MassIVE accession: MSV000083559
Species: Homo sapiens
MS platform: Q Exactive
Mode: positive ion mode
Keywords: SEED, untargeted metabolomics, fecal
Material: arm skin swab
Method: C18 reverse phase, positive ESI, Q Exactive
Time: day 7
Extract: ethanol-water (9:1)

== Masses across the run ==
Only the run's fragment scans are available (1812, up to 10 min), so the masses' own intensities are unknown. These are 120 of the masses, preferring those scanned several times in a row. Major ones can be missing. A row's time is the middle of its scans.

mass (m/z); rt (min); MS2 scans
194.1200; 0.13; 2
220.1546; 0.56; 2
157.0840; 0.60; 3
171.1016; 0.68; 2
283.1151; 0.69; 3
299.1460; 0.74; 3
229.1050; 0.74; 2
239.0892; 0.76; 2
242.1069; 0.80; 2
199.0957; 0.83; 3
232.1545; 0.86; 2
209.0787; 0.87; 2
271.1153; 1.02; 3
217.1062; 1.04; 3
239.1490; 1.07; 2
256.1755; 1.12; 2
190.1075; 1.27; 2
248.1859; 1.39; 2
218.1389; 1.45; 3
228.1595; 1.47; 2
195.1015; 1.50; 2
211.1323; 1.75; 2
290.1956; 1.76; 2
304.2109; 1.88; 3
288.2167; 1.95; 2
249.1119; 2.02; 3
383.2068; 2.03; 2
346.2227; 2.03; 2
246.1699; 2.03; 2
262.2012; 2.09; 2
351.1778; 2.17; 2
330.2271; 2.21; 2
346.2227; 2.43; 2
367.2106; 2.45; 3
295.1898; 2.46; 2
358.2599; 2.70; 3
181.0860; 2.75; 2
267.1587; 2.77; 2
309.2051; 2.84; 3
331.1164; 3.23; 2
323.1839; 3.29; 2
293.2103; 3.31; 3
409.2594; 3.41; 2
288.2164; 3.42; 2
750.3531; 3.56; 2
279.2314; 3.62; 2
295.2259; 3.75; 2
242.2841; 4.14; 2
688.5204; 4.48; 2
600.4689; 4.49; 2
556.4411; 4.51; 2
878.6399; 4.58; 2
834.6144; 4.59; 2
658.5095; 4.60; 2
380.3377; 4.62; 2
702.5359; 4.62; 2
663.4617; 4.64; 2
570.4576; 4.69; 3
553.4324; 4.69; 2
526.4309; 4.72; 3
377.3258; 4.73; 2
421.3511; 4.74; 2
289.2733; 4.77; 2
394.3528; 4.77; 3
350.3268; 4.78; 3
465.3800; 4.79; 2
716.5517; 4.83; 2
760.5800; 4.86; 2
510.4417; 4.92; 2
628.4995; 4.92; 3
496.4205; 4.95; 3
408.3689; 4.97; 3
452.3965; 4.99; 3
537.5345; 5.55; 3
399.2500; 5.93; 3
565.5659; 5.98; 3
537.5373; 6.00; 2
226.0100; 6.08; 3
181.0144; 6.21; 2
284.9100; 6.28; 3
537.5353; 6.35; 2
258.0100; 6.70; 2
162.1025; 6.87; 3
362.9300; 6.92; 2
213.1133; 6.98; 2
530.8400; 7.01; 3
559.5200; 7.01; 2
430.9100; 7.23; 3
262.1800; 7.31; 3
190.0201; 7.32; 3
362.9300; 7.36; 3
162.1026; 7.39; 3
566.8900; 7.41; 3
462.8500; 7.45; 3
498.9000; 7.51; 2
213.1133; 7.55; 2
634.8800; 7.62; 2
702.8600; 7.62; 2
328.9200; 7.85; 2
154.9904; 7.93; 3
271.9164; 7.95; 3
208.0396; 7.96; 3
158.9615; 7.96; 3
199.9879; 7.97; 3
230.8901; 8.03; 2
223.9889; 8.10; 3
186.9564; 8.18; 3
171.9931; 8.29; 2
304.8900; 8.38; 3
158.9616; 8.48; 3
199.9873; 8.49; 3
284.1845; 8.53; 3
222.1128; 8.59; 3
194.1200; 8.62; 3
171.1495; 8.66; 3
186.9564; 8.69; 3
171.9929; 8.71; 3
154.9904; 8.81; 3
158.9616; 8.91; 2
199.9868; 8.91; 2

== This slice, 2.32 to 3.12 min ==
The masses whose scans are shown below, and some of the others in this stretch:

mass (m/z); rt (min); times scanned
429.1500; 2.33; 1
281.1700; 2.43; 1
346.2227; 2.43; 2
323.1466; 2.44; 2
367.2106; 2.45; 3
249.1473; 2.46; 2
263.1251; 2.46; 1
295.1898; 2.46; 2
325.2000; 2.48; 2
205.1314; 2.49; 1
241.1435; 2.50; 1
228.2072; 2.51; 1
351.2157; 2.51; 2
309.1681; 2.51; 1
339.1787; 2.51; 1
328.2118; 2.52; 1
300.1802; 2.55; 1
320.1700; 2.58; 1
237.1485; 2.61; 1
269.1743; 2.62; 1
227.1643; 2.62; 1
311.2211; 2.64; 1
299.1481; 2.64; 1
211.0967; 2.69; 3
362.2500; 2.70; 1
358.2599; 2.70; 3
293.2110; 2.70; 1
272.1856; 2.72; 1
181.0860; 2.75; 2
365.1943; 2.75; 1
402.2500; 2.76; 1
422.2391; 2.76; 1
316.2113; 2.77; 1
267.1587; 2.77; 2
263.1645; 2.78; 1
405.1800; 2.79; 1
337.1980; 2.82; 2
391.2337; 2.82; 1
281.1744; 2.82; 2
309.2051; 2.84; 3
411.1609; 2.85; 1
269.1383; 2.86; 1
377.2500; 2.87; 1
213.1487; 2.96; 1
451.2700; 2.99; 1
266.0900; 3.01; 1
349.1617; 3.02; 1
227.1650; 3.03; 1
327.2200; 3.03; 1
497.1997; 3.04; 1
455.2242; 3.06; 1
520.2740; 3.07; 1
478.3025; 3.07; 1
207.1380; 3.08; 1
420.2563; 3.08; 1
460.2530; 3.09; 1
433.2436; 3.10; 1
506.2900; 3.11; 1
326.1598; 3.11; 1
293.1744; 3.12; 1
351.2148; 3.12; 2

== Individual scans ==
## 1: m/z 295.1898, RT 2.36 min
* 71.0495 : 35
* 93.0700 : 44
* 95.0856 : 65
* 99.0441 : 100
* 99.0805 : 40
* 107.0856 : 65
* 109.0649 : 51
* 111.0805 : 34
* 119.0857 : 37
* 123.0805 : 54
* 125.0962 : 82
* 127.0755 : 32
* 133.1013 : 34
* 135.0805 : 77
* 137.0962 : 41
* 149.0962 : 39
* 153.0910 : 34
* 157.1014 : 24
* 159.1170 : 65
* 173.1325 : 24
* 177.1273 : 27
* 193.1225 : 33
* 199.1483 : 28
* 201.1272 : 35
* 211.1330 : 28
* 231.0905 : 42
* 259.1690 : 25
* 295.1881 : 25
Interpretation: Likely formula C17H26O4 ([M+H]+, ion C17H27O4+). (p = 0.82).
Peak assignments: m/z 295.1881 C17H27O4+ (precursor) | m/z 259.1690 C17H23O2+ (loss of 2 H2O) | m/z 211.1330 C12H19O3+ (loss of C5H8O) | m/z 201.1272 C14H17O+ | m/z 199.1483 C15H19+ | m/z 193.1225 C12H17O2+ (loss of C5H10O2) | m/z 177.1273 C12H17O+ (loss of C5H10O3) | m/z 173.1325 C13H17+ (loss of C4H10O4) | m/z 159.1170 C12H15+ (loss of C5H12O4) | m/z 157.1014 C12H13+ | m/z 153.0910 C9H13O2+ (loss of C8H14O2) | m/z 149.0962 C10H13O+ (loss of C7H14O3) | m/z 137.0962 C9H13O+ (loss of C8H14O3) | m/z 135.0805 C9H11O+ (loss of C8H16O3) | m/z 133.1013 C10H13+ (loss of C7H14O4) | m/z 127.0755 C7H11O2+ (loss of C10H16O2) | m/z 125.0962 C8H13O+ (loss of C9H14O3) | m/z 123.0805 C8H11O+ (loss of C9H16O3) | m/z 119.0857 C9H11+ (loss of C8H16O4) | m/z 111.0805 C7H11O+ (loss of C10H16O3) | m/z 109.0649 C7H9O+ (loss of C10H18O3) | m/z 107.0856 C8H11+ (loss of C9H16O4) | m/z 99.0805 C6H11O+ (loss of C11H16O3) | m/z 99.0441 C5H7O2+ (loss of C12H20O2) | m/z 95.0856 C7H11+ | m/z 93.0700 C7H9+ | m/z 71.0495 C4H7O+

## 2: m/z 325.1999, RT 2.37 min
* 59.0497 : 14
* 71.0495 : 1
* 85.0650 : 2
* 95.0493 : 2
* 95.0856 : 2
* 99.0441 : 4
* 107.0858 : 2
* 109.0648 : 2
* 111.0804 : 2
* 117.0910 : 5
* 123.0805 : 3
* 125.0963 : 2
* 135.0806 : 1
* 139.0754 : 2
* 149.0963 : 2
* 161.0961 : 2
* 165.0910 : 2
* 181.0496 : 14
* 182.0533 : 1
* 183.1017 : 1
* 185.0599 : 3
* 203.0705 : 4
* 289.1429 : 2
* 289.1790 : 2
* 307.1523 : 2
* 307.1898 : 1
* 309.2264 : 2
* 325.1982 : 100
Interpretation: The ion is C18H29O5+. A better scan would help confirm this. (p = 0.96).
Peak assignments: m/z 325.1982 C18H29O5+ (precursor) | m/z 307.1898 C18H27O4+ (loss of H2O) | m/z 289.1790 C18H25O3+ (loss of 2 H2O) | m/z 183.1017 C10H15O3+ (loss of C8H14O2) | m/z 181.0496 C9H9O4+ (loss of C9H20O) | m/z 165.0910 C10H13O2+ (loss of C8H16O3) | m/z 161.0961 C11H13O+ (loss of C7H16O4) | m/z 149.0963 C10H13O+ (loss of C8H16O4) | m/z 139.0754 C8H11O2+ (loss of C10H18O3) | m/z 135.0806 C9H11O+ (loss of C9H18O4) | m/z 125.0963 C8H13O+ | m/z 123.0805 C8H11O+ | m/z 117.0910 C6H13O2+ | m/z 111.0804 C7H11O+ | m/z 109.0648 C7H9O+ | m/z 107.0858 C8H11+ | m/z 99.0441 C5H7O2+ | m/z 95.0856 C7H11+ | m/z 95.0493 C6H7O+ | m/z 85.0650 C5H9O+ | m/z 71.0495 C4H7O+ | m/z 59.0497 C3H7O+

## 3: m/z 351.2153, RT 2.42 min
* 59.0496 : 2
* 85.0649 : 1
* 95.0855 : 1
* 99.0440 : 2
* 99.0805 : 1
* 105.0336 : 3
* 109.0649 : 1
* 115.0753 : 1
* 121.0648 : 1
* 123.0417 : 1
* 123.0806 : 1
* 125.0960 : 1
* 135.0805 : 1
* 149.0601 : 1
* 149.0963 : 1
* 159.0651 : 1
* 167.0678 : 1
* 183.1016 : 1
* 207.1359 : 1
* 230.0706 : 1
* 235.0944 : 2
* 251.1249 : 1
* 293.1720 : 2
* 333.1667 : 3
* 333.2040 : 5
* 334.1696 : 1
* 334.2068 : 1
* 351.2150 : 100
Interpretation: Likely formula C18H32O5 ([M+Na]+, ion C18H32NaO5+). (p = 0.73).
Peak assignments: m/z 351.2150 C18H32NaO5+ (precursor) | m/z 333.2040 C18H30NaO4+ (loss of H2O) | m/z 293.1720 C15H26NaO4+ (loss of C3H6O) | m/z 251.1249 C12H20NaO4+ (loss of C6H12O) | m/z 235.0944 C11H16NaO4+ (loss of C7H16O) | m/z 207.1359 C11H20NaO2+ (loss of C7H12O3) | m/z 183.1016 C10H15O3+ (loss of C8H17NaO2) | m/z 167.0678 C7H12NaO3+ (loss of C11H20O2) | m/z 159.0651 C7H11O4+ (loss of C11H21NaO) | m/z 149.0963 C10H13O+ | m/z 149.0601 C9H9O2+ | m/z 135.0805 C9H11O+ | m/z 125.0960 C8H13O+ | m/z 123.0806 C8H11O+ | m/z 123.0417 C5H8NaO2+ | m/z 121.0648 C8H9O+ | m/z 115.0753 C6H11O2+ | m/z 109.0649 C7H9O+ | m/z 105.0336 C7H5O+ | m/z 99.0805 C6H11O+ | m/z 99.0440 C5H7O2+ | m/z 95.0855 C7H11+ | m/z 85.0649 C5H9O+ | m/z 59.0496 C3H7O+

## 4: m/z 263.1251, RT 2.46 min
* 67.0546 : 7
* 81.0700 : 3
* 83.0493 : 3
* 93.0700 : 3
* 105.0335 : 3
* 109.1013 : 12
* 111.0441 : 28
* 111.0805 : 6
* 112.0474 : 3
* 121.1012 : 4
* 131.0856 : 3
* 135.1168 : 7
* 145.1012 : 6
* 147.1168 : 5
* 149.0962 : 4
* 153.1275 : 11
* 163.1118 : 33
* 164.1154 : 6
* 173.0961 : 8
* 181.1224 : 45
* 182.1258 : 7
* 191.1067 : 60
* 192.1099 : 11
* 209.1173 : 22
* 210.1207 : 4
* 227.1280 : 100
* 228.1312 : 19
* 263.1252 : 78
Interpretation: Likely formula C13H20O4 ([M+Na]+, ion C13H20NaO4+). A better scan would help confirm this. (p = 0.73).
Peak assignments: m/z 263.1252 C13H20NaO4+ (precursor) | m/z 227.1280 C12H19O4+ (loss of CHNa) | m/z 209.1173 C12H17O3+ (loss of CH3NaO) | m/z 191.1067 C12H15O2+ | m/z 181.1224 C11H17O2+ (loss of C2H3NaO2) | m/z 173.0961 C12H13O+ | m/z 163.1118 C11H15O+ (loss of C2H5NaO3) | m/z 153.1275 C10H17O+ (loss of C3H3NaO3) | m/z 147.1168 C11H15+ (loss of C2H5NaO4) | m/z 145.1012 C11H13+ | m/z 135.1168 C10H15+ (loss of C3H5NaO4) | m/z 111.0805 C7H11O+ (loss of C6H9NaO3) | m/z 111.0441 C6H7O2+ (loss of C7H13NaO2) | m/z 109.1013 C8H13+ (loss of C5H7NaO4) | m/z 67.0546 C5H7+ (loss of C8H13NaO4)

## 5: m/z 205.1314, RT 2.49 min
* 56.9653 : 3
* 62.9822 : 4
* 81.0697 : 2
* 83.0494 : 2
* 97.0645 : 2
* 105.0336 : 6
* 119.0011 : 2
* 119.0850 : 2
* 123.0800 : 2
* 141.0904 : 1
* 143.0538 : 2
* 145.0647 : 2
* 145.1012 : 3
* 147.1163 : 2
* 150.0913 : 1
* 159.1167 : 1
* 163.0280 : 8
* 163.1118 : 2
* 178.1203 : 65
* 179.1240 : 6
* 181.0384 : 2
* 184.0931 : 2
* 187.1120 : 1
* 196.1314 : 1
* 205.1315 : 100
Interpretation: Best ion formula, uncertain: C10H18N2NaO+. (p = 0.84).
Peak assignments: m/z 205.1315 C10H18N2NaO+ (precursor) | m/z 178.1203 C9H17NNaO+ (loss of HCN) | m/z 105.0336 C7H5O+

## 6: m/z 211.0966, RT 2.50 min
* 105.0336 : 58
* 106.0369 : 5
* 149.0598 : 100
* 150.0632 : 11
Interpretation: [M+H]+ of C11H14O4; a weak lead is 2-(2-Hydroxyethoxy)ethyl benzoate, O=C(OCCOCCO)c1ccccc1 or something close to it. (p = 0.52). Likely class: Benzene and substituted derivatives.
Candidates for C11H14O4 [M+H]+, with the chance of each: 2-(2-Hydroxyethoxy)ethyl benzoate, O=C(OCCOCCO)c1ccccc1, p=0.22 | none of these, p=0.78
Peak assignments: m/z 149.0598 C9H9O2+ (loss of C2H6O2) | m/z 105.0336 C7H5O+ (loss of C4H10O3)

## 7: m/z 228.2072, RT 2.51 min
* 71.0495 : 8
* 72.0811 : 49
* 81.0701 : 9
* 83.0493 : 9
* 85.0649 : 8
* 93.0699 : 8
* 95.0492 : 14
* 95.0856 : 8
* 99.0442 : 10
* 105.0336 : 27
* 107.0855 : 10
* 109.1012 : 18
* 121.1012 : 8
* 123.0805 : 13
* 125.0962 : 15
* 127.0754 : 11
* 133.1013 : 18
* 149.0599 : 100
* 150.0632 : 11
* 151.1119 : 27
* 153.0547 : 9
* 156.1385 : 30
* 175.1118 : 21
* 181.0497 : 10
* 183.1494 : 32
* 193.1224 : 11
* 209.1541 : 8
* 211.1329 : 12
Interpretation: Best ion formula, uncertain: C12H26N3O+. A better scan would help confirm this.

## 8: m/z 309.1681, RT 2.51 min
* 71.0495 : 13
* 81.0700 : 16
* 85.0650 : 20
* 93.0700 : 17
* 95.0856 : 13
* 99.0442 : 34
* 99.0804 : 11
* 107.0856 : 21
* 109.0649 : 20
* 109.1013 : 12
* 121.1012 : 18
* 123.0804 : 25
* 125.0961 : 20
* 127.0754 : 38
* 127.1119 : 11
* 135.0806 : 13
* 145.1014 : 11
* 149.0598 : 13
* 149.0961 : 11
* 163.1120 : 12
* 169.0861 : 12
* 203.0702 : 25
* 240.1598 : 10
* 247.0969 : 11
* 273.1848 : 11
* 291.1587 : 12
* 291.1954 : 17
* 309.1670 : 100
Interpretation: Best ion formula, uncertain: C17H25O5+. Possibly formed in the source. (p = 0.80).
Peak assignments: m/z 309.1670 C17H25O5+ (precursor) | m/z 291.1587 C17H23O4+ (loss of H2O) | m/z 247.0969 C14H15O4+ | m/z 169.0861 C9H13O3+ (loss of C8H12O2) | m/z 163.1120 C11H15O+ (loss of C6H10O4) | m/z 149.0961 C10H13O+ (loss of C7H12O4) | m/z 149.0598 C9H9O2+ (loss of C8H16O3) | m/z 145.1014 C11H13+ (loss of C6H12O5) | m/z 135.0806 C9H11O+ (loss of C8H14O4) | m/z 127.1119 C8H15O+ (loss of C9H10O4) | m/z 127.0754 C7H11O2+ (loss of C10H14O3) | m/z 125.0961 C8H13O+ (loss of C9H12O4) | m/z 123.0804 C8H11O+ (loss of C9H14O4) | m/z 121.1012 C9H13+ (loss of C8H12O5) | m/z 109.1013 C8H13+ | m/z 109.0649 C7H9O+ | m/z 107.0856 C8H11+ | m/z 99.0804 C6H11O+ | m/z 99.0442 C5H7O2+ | m/z 95.0856 C7H11+ | m/z 93.0700 C7H9+ | m/z 85.0650 C5H9O+ | m/z 81.0700 C6H9+ | m/z 71.0495 C4H7O+

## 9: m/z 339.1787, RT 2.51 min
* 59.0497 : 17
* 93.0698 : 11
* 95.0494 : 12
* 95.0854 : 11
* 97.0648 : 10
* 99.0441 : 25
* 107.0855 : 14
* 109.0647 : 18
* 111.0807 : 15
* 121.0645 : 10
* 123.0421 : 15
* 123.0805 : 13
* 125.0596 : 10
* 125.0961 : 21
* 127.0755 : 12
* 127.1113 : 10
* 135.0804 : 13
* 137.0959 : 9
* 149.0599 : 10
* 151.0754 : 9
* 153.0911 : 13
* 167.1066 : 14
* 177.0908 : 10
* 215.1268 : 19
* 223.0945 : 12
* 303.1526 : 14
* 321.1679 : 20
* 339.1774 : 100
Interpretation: The ion is C18H27O6+. A better scan would help confirm this. (p = 0.96).
Peak assignments: m/z 339.1774 C18H27O6+ (precursor) | m/z 321.1679 C18H25O5+ (loss of H2O) | m/z 215.1268 C11H19O4+ (loss of C7H8O2) | m/z 177.0908 C11H13O2+ (loss of C7H14O4) | m/z 167.1066 C10H15O2+ (loss of C8H12O4) | m/z 153.0911 C9H13O2+ (loss of C9H14O4) | m/z 151.0754 C9H11O2+ (loss of C9H16O4) | m/z 149.0599 C9H9O2+ (loss of C9H18O4) | m/z 137.0959 C9H13O+ | m/z 135.0804 C9H11O+ | m/z 127.1113 C8H15O+ | m/z 127.0755 C7H11O2+ | m/z 125.0961 C8H13O+ | m/z 125.0596 C7H9O2+ | m/z 123.0805 C8H11O+ | m/z 121.0645 C8H9O+ | m/z 111.0807 C7H11O+ | m/z 109.0647 C7H9O+ | m/z 107.0855 C8H11+ | m/z 99.0441 C5H7O2+ | m/z 97.0648 C6H9O+ | m/z 95.0854 C7H11+ | m/z 95.0494 C6H7O+ | m/z 93.0698 C7H9+ | m/z 59.0497 C3H7O+

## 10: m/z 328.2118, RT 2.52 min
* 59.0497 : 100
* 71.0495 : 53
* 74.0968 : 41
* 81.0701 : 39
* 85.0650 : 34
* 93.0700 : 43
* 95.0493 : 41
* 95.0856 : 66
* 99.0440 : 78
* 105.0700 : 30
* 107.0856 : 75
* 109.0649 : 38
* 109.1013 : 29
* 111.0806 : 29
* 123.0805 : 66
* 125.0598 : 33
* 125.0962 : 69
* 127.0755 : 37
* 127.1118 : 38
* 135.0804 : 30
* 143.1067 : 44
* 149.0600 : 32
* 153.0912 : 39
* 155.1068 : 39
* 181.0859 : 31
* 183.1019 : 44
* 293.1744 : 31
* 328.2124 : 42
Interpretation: Best ion formula, uncertain: C17H30NO5+. Another ion of the same compound would help confirm this. (p = 0.75).
Peak assignments: m/z 328.2124 C17H30NO5+ (precursor) | m/z 293.1744 C17H25O4+ (loss of H2O + NH3) | m/z 183.1019 C10H15O3+ (loss of C7H15NO2) | m/z 181.0859 C10H13O3+ (loss of C7H17NO2) | m/z 155.1068 C9H15O2+ (loss of C8H15NO3) | m/z 153.0912 C9H13O2+ (loss of C8H17NO3) | m/z 149.0600 C9H9O2+ | m/z 143.1067 C8H15O2+ (loss of C9H15NO3) | m/z 135.0804 C9H11O+ (loss of C8H19NO4) | m/z 127.1118 C8H15O+ | m/z 127.0755 C7H11O2+ | m/z 125.0962 C8H13O+ | m/z 125.0598 C7H9O2+ | m/z 123.0805 C8H11O+ | m/z 111.0806 C7H11O+ | m/z 109.1013 C8H13+ | m/z 109.0649 C7H9O+ | m/z 107.0856 C8H11+ | m/z 105.0700 C8H9+ | m/z 99.0440 C5H7O2+ | m/z 95.0856 C7H11+ | m/z 95.0493 C6H7O+ | m/z 93.0700 C7H9+ | m/z 85.0650 C5H9O+ | m/z 81.0701 C6H9+ | m/z 74.0968 C4H12N+ | m/z 71.0495 C4H7O+ | m/z 59.0497 C3H7O+

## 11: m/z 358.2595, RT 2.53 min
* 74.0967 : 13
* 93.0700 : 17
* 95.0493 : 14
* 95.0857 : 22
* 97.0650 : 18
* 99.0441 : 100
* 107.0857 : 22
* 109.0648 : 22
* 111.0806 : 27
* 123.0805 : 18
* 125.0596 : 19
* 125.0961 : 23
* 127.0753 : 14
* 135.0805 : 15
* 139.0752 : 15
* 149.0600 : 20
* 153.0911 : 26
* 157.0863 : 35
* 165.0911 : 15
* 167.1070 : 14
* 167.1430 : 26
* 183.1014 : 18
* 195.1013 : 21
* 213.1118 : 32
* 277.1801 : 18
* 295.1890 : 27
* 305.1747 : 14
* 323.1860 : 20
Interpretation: Likely formula C19H32O5 ([M+NH4]+, ion C19H36NO5+). (p = 0.85).
Peak assignments: m/z 295.1890 C17H27O4+ | m/z 277.1801 C17H25O3+ | m/z 213.1118 C11H17O4+ (loss of C8H19NO) | m/z 195.1013 C11H15O3+ | m/z 183.1014 C10H15O3+ (loss of C9H21NO2) | m/z 167.1430 C11H19O+ (loss of C8H17NO4) | m/z 167.1070 C10H15O2+ (loss of C9H21NO3) | m/z 165.0911 C10H13O2+ | m/z 157.0863 C8H13O3+ | m/z 153.0911 C9H13O2+ | m/z 149.0600 C9H9O2+ | m/z 139.0752 C8H11O2+ | m/z 135.0805 C9H11O+ | m/z 127.0753 C7H11O2+ | m/z 125.0961 C8H13O+ | m/z 125.0596 C7H9O2+ | m/z 123.0805 C8H11O+ | m/z 111.0806 C7H11O+ | m/z 109.0648 C7H9O+ | m/z 107.0857 C8H11+ | m/z 99.0441 C5H7O2+ | m/z 97.0650 C6H9O+ | m/z 95.0857 C7H11+ | m/z 95.0493 C6H7O+ | m/z 93.0700 C7H9+

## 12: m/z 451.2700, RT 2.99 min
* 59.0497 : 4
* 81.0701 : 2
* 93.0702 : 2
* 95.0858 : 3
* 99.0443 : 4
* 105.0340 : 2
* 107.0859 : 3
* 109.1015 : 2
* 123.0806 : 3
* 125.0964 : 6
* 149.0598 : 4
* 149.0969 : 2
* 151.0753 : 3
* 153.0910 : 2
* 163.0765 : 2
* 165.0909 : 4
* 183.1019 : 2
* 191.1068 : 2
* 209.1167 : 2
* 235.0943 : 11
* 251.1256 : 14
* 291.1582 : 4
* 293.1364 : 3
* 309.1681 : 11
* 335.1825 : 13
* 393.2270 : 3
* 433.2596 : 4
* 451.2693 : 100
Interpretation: Best ion formula, uncertain: C21H40NO9+. The selected precursor is its M+1 isotope peak.

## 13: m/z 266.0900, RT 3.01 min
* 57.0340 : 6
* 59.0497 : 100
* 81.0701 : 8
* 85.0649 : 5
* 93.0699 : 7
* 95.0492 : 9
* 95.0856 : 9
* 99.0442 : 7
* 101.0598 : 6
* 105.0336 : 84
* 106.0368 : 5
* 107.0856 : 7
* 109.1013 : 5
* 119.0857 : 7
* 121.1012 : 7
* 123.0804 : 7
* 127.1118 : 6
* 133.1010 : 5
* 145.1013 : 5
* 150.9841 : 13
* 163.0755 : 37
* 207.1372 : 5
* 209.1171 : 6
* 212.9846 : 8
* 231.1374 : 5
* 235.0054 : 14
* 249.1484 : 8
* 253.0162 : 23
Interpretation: By mass alone: 145.1013 C11H13+, 119.0857 C9H11+, 107.0856 C8H11+, 95.0856 C7H11+, 93.0699 C7H9+, 81.0701 C6H9+, 59.0497 C3H7O+, 57.0340 C3H5O+. No confident formula. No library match.

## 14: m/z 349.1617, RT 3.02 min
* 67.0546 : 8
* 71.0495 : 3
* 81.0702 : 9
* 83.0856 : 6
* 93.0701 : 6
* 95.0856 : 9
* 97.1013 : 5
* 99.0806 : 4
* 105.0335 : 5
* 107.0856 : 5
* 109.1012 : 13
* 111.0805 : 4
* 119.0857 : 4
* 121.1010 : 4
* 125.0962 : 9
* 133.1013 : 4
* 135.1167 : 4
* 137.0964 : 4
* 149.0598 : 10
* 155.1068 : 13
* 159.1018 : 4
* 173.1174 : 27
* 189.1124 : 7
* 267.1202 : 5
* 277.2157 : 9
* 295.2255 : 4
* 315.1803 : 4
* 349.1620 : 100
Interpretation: Best ion formula, uncertain: C17H26NaO6+. (p = 0.51).
Candidates for C17H26O6 [M+Na]+, with the chance of each: 2-[2-[2-(2-ethoxyethoxy)ethoxy]ethoxy]ethyl benzoate, CCOCCOCCOCCOCCOC(=O)c1ccccc1, p=0.49 | none of these, p=0.51
Peak assignments: m/z 349.1620 C17H26NaO6+ (precursor) | m/z 267.1202 C12H20NaO5+ (loss of C5H6O) | m/z 189.1124 C9H17O4+ (loss of C8H9NaO2) | m/z 173.1174 C9H17O3+ (loss of C8H9NaO3) | m/z 159.1018 C8H15O3+ (loss of C9H11NaO3) | m/z 155.1068 C9H15O2+ (loss of C8H11NaO4) | m/z 149.0598 C9H9O2+ | m/z 137.0964 C9H13O+ | m/z 135.1167 C10H15+ | m/z 133.1013 C10H13+ | m/z 125.0962 C8H13O+ | m/z 121.1010 C9H13+ | m/z 119.0857 C9H11+ | m/z 111.0805 C7H11O+ | m/z 109.1012 C8H13+ | m/z 107.0856 C8H11+ | m/z 105.0335 C7H5O+ | m/z 99.0806 C6H11O+ | m/z 97.1013 C7H13+ | m/z 95.0856 C7H11+ | m/z 93.0701 C7H9+ | m/z 83.0856 C6H11+ | m/z 81.0702 C6H9+ | m/z 71.0495 C4H7O+ | m/z 67.0546 C5H7+

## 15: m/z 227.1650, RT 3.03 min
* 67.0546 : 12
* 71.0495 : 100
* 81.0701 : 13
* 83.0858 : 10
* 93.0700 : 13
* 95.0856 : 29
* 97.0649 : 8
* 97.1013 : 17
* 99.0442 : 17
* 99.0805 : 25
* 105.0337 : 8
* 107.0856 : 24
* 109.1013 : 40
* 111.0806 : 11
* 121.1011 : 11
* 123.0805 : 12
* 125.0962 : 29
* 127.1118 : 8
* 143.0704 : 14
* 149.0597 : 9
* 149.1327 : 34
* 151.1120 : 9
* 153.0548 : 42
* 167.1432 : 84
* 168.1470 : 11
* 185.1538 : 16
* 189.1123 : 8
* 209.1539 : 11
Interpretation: Likely formula C13H22O3 ([M+H]+, ion C13H23O3+). (p = 0.79).
Peak assignments: m/z 209.1539 C13H21O2+ (loss of H2O) | m/z 185.1538 C11H21O2+ (loss of C2H2O) | m/z 167.1432 C11H19O+ (loss of C2H4O2) | m/z 151.1120 C10H15O+ (loss of C3H8O2) | m/z 149.1327 C11H17+ (loss of C2H6O3) | m/z 143.0704 C7H11O3+ (loss of C6H12) | m/z 127.1118 C8H15O+ (loss of C5H8O2) | m/z 125.0962 C8H13O+ (loss of C5H10O2) | m/z 123.0805 C8H11O+ (loss of C5H12O2) | m/z 121.1011 C9H13+ (loss of C4H10O3) | m/z 111.0806 C7H11O+ (loss of C6H12O2) | m/z 109.1013 C8H13+ (loss of C5H10O3) | m/z 107.0856 C8H11+ (loss of C5H12O3) | m/z 105.0337 C7H5O+ | m/z 99.0805 C6H11O+ (loss of C7H12O2) | m/z 99.0442 C5H7O2+ (loss of C8H16O) | m/z 97.1013 C7H13+ (loss of C6H10O3) | m/z 97.0649 C6H9O+ (loss of C7H14O2) | m/z 95.0856 C7H11+ (loss of C6H12O3) | m/z 93.0700 C7H9+ (loss of C6H14O3) | m/z 83.0858 C6H11+ (loss of C7H12O3) | m/z 81.0701 C6H9+ (loss of C7H14O3) | m/z 71.0495 C4H7O+ (loss of C9H16O2) | m/z 67.0546 C5H7+ (loss of C8H16O3)

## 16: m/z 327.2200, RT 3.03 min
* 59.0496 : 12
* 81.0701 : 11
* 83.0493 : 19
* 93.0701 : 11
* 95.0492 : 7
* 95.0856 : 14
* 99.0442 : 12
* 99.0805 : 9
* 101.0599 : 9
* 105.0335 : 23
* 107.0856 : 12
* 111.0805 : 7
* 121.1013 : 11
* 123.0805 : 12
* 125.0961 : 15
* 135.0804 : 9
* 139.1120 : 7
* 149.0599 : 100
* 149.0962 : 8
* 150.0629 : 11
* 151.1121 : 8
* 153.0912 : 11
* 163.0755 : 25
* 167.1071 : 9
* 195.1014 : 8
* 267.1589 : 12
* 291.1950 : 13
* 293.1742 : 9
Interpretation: By mass alone: 121.1013 C9H13+, 107.0856 C8H11+, 95.0856 C7H11+, 93.0701 C7H9+, 81.0701 C6H9+, 59.0496 C3H7O+. No confident formula. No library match.

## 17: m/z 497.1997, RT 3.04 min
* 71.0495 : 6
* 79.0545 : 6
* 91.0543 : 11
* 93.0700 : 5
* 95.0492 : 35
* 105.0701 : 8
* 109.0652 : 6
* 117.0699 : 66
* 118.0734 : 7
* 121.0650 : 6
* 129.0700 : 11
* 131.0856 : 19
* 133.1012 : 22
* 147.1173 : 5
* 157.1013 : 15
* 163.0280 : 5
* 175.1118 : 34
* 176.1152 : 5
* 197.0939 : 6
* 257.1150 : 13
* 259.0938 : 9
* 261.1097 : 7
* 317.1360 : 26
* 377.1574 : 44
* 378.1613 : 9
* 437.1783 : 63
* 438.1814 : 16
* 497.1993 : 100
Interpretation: Likely formula C22H34O11 ([M+Na]+, ion C22H34NaO11+). (p = 0.80).
Peak assignments: m/z 497.1993 C22H34NaO11+ (precursor) | m/z 437.1783 C20H30NaO9+ (loss of C2H4O2) | m/z 317.1360 C16H22NaO5+ (loss of C6H12O6) | m/z 261.1097 C13H18NaO4+ | m/z 259.0938 C13H16NaO4+ | m/z 257.1150 C14H18NaO3+ | m/z 197.0939 C12H14NaO+ | m/z 175.1118 C12H15O+ | m/z 157.1013 C12H13+ | m/z 147.1173 C11H15+ | m/z 133.1012 C10H13+ | m/z 131.0856 C10H11+ | m/z 129.0700 C10H9+ | m/z 121.0650 C8H9O+ | m/z 117.0699 C9H9+ | m/z 109.0652 C7H9O+ | m/z 105.0701 C8H9+ | m/z 95.0492 C6H7O+ | m/z 93.0700 C7H9+ | m/z 91.0543 C7H7+ | m/z 79.0545 C6H7+ | m/z 71.0495 C4H7O+

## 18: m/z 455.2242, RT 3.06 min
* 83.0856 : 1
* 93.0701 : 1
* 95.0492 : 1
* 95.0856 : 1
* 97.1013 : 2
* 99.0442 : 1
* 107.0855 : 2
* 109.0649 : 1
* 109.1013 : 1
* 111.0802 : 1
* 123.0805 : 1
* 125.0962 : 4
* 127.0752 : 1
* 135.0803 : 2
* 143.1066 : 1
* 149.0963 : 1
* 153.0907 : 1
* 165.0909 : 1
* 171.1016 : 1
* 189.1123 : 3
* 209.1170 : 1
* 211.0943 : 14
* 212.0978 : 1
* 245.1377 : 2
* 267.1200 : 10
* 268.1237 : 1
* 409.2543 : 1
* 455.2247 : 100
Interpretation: Best ion formula, uncertain: C21H36NaO9+.
Peak assignments: m/z 455.2247 C21H36NaO9+ (precursor) | m/z 267.1200 C12H20NaO5+ (loss of C9H16O4) | m/z 211.0943 C9H16NaO4+ | m/z 209.1170 C12H17O3+ | m/z 189.1123 C9H17O4+ | m/z 171.1016 C9H15O3+ | m/z 165.0909 C10H13O2+ | m/z 153.0907 C9H13O2+ | m/z 149.0963 C10H13O+ | m/z 143.1066 C8H15O2+ | m/z 135.0803 C9H11O+ | m/z 127.0752 C7H11O2+ | m/z 125.0962 C8H13O+ | m/z 123.0805 C8H11O+ | m/z 111.0802 C7H11O+ | m/z 109.1013 C8H13+ | m/z 109.0649 C7H9O+ | m/z 107.0855 C8H11+ | m/z 99.0442 C5H7O2+ | m/z 97.1013 C7H13+ | m/z 95.0856 C7H11+ | m/z 95.0492 C6H7O+ | m/z 93.0701 C7H9+ | m/z 83.0856 C6H11+

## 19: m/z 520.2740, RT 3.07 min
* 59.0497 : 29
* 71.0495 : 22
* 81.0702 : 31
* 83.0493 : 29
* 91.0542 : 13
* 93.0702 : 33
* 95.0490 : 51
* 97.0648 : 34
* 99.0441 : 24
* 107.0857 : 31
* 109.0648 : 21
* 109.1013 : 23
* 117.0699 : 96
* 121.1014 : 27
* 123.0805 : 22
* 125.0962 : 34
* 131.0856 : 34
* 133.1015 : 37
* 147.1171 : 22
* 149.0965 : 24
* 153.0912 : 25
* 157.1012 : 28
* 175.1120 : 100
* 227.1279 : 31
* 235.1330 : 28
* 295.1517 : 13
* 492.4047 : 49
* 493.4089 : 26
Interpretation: Best ion formula, uncertain: C24H42NO11+. The call may need more than this one scan. (p = 0.65).
Peak assignments: m/z 235.1330 C14H19O3+ | m/z 227.1279 C12H19O4+ | m/z 175.1120 C12H15O+ | m/z 157.1012 C12H13+ | m/z 153.0912 C9H13O2+ | m/z 149.0965 C10H13O+ | m/z 147.1171 C11H15+ | m/z 133.1015 C10H13+ | m/z 131.0856 C10H11+ | m/z 125.0962 C8H13O+ | m/z 123.0805 C8H11O+ | m/z 121.1014 C9H13+ | m/z 117.0699 C9H9+ | m/z 109.1013 C8H13+ | m/z 109.0648 C7H9O+ | m/z 107.0857 C8H11+ | m/z 99.0441 C5H7O2+ | m/z 97.0648 C6H9O+ | m/z 95.0490 C6H7O+ | m/z 93.0702 C7H9+ | m/z 91.0542 C7H7+ | m/z 83.0493 C5H7O+ | m/z 81.0702 C6H9+ | m/z 71.0495 C4H7O+ | m/z 59.0497 C3H7O+

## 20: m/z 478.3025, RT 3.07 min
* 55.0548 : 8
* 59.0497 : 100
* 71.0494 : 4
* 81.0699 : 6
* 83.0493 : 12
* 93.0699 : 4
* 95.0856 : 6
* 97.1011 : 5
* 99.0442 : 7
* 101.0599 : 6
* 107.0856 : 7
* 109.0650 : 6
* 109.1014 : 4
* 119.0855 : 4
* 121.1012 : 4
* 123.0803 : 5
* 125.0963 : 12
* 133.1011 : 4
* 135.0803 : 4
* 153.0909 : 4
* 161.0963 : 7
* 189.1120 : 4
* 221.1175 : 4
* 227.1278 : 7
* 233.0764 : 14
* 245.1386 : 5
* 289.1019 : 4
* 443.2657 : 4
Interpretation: Likely formula C23H40O9 ([M+NH4]+, ion C23H44NO9+). (p = 0.87).
Peak assignments: m/z 245.1386 C12H21O5+ | m/z 227.1278 C12H19O4+ | m/z 221.1175 C13H17O3+ | m/z 189.1120 C9H17O4+ | m/z 161.0963 C11H13O+ | m/z 153.0909 C9H13O2+ | m/z 133.1011 C10H13+ | m/z 125.0963 C8H13O+ | m/z 123.0803 C8H11O+ | m/z 109.0650 C7H9O+ | m/z 107.0856 C8H11+ | m/z 101.0599 C5H9O2+ | m/z 99.0442 C5H7O2+ | m/z 97.1011 C7H13+ | m/z 95.0856 C7H11+ | m/z 93.0699 C7H9+ | m/z 83.0493 C5H7O+ | m/z 81.0699 C6H9+ | m/z 59.0497 C3H7O+ | m/z 55.0548 C4H7+

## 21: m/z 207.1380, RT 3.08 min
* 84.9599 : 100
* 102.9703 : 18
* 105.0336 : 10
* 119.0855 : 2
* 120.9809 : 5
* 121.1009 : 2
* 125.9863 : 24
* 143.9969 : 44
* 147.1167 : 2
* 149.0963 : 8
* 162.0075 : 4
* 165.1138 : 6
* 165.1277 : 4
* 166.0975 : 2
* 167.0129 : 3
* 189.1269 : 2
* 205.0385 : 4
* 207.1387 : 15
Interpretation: The ion is C13H19O2+. A better scan would help confirm this. Much of the strong signal is not assigned to this ion.

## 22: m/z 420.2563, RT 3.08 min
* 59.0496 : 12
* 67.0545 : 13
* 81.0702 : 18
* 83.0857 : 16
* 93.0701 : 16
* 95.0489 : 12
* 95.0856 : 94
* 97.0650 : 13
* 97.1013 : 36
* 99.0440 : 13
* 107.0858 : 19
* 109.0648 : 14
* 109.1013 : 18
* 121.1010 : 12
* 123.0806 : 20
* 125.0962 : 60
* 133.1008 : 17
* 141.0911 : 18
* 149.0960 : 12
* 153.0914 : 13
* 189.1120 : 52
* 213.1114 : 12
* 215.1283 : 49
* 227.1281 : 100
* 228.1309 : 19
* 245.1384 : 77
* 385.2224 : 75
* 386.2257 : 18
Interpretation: Best ion formula, uncertain: C20H38NO8+.
Peak assignments: m/z 385.2224 C20H33O7+ (loss of H2O + NH3) | m/z 245.1384 C12H21O5+ (loss of C8H17NO3) | m/z 227.1281 C12H19O4+ (loss of C8H19NO4) | m/z 215.1283 C11H19O4+ | m/z 213.1114 C11H17O4+ | m/z 189.1120 C9H17O4+ | m/z 153.0914 C9H13O2+ | m/z 149.0960 C10H13O+ | m/z 141.0911 C8H13O2+ | m/z 133.1008 C10H13+ | m/z 125.0962 C8H13O+ | m/z 123.0806 C8H11O+ | m/z 121.1010 C9H13+ | m/z 109.1013 C8H13+ | m/z 109.0648 C7H9O+ | m/z 107.0858 C8H11+ | m/z 99.0440 C5H7O2+ | m/z 97.1013 C7H13+ | m/z 97.0650 C6H9O+ | m/z 95.0856 C7H11+ | m/z 95.0489 C6H7O+ | m/z 93.0701 C7H9+ | m/z 83.0857 C6H11+ | m/z 81.0702 C6H9+ | m/z 67.0545 C5H7+ | m/z 59.0496 C3H7O+

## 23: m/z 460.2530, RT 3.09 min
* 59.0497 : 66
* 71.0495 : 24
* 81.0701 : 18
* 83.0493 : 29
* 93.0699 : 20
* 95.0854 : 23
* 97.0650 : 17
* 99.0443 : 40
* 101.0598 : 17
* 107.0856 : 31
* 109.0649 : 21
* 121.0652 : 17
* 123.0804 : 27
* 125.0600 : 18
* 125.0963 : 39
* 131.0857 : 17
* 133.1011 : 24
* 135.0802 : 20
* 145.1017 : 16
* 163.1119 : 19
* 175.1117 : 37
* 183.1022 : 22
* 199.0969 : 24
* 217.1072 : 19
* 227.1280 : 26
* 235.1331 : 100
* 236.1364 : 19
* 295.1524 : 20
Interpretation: Best ion formula, uncertain: C22H38NO9+. (p = 0.78).
Peak assignments: m/z 295.1524 C16H23O5+ (loss of C6H15NO4) | m/z 235.1331 C14H19O3+ | m/z 227.1280 C12H19O4+ | m/z 217.1072 C10H17O5+ | m/z 199.0969 C10H15O4+ | m/z 183.1022 C10H15O3+ | m/z 175.1117 C12H15O+ | m/z 163.1119 C11H15O+ | m/z 145.1017 C11H13+ | m/z 135.0802 C9H11O+ | m/z 133.1011 C10H13+ | m/z 131.0857 C10H11+ | m/z 125.0963 C8H13O+ | m/z 125.0600 C7H9O2+ | m/z 123.0804 C8H11O+ | m/z 121.0652 C8H9O+ | m/z 109.0649 C7H9O+ | m/z 107.0856 C8H11+ | m/z 101.0598 C5H9O2+ | m/z 99.0443 C5H7O2+ | m/z 97.0650 C6H9O+ | m/z 95.0854 C7H11+ | m/z 93.0699 C7H9+ | m/z 83.0493 C5H7O+ | m/z 81.0701 C6H9+ | m/z 71.0495 C4H7O+ | m/z 59.0497 C3H7O+

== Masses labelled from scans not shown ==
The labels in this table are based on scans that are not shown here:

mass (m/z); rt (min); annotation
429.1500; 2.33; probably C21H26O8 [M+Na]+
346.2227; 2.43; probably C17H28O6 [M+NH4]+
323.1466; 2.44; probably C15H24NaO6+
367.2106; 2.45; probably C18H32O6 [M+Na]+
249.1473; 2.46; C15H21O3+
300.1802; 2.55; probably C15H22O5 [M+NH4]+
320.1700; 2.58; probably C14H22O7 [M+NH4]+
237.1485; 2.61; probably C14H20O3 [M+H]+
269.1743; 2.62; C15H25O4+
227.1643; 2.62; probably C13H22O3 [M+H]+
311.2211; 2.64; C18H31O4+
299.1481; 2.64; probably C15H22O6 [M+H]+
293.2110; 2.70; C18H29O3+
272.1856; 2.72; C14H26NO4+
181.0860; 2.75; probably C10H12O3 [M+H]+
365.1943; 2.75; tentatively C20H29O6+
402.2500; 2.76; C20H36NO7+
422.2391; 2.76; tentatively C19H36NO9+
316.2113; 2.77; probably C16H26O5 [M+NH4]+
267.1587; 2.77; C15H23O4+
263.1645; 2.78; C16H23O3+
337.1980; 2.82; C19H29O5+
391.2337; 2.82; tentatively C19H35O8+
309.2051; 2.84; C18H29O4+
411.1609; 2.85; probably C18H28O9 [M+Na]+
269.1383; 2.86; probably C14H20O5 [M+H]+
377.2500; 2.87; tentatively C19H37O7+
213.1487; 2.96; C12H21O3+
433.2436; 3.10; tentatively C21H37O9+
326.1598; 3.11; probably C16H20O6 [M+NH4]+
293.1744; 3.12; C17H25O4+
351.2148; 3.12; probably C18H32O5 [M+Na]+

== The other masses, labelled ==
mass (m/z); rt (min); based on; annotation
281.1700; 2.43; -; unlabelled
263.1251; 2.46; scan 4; probably C13H20O4 [M+Na]+
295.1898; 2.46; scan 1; probably C17H26O4 [M+H]+
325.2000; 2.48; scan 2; probably C18H29O5+
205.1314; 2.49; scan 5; tentatively C10H18N2NaO+
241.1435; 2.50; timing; probably [M+H]+ of the molecule that gives 263.1251 (C13H20O4)
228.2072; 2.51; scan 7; tentatively C12H26N3O+
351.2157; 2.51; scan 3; probably C18H32O5 [M+Na]+
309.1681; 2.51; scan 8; tentatively C17H25O5+
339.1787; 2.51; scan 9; probably C18H27O6+
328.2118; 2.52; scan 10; tentatively C17H30NO5+
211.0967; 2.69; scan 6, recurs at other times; tentatively 2-(2-Hydroxyethoxy)ethyl benzoate or an isomer, C11H14O4 [M+H]+, usually a lab contaminant (perhaps background, or a peak's tail)
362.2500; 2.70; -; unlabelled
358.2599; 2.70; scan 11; probably C19H32O5 [M+NH4]+
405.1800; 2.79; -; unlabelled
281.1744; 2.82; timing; probably [M+H-H2O]+ of the molecule that gives 316.2113 (C16H26O5)
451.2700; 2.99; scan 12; perhaps an isotope peak of C21H40NO9+
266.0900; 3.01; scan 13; unlabelled
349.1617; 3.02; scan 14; tentatively C17H26NaO6+
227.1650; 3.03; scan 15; probably C13H22O3 [M+H]+
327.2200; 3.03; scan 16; unlabelled
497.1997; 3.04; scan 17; probably C22H34O11 [M+Na]+
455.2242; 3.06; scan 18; tentatively C21H36NaO9+
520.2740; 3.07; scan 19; tentatively C24H42NO11+
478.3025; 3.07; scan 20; probably C23H40O9 [M+NH4]+
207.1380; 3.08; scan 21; probably C13H19O2+ (the spectrum may be mixed)
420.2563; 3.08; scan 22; tentatively C20H38NO8+
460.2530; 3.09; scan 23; tentatively C22H38NO9+
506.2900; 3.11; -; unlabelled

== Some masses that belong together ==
- At 2.46 min, 2 masses probably come from one molecule, C13H20O4: 263.1251 [M+Na]+ and 241.1435 [M+H]+.
- At 2.77 min, 2 masses probably come from one molecule, C16H26O5: 316.2113 [M+NH4]+ and 281.1744 [M+H-H2O]+.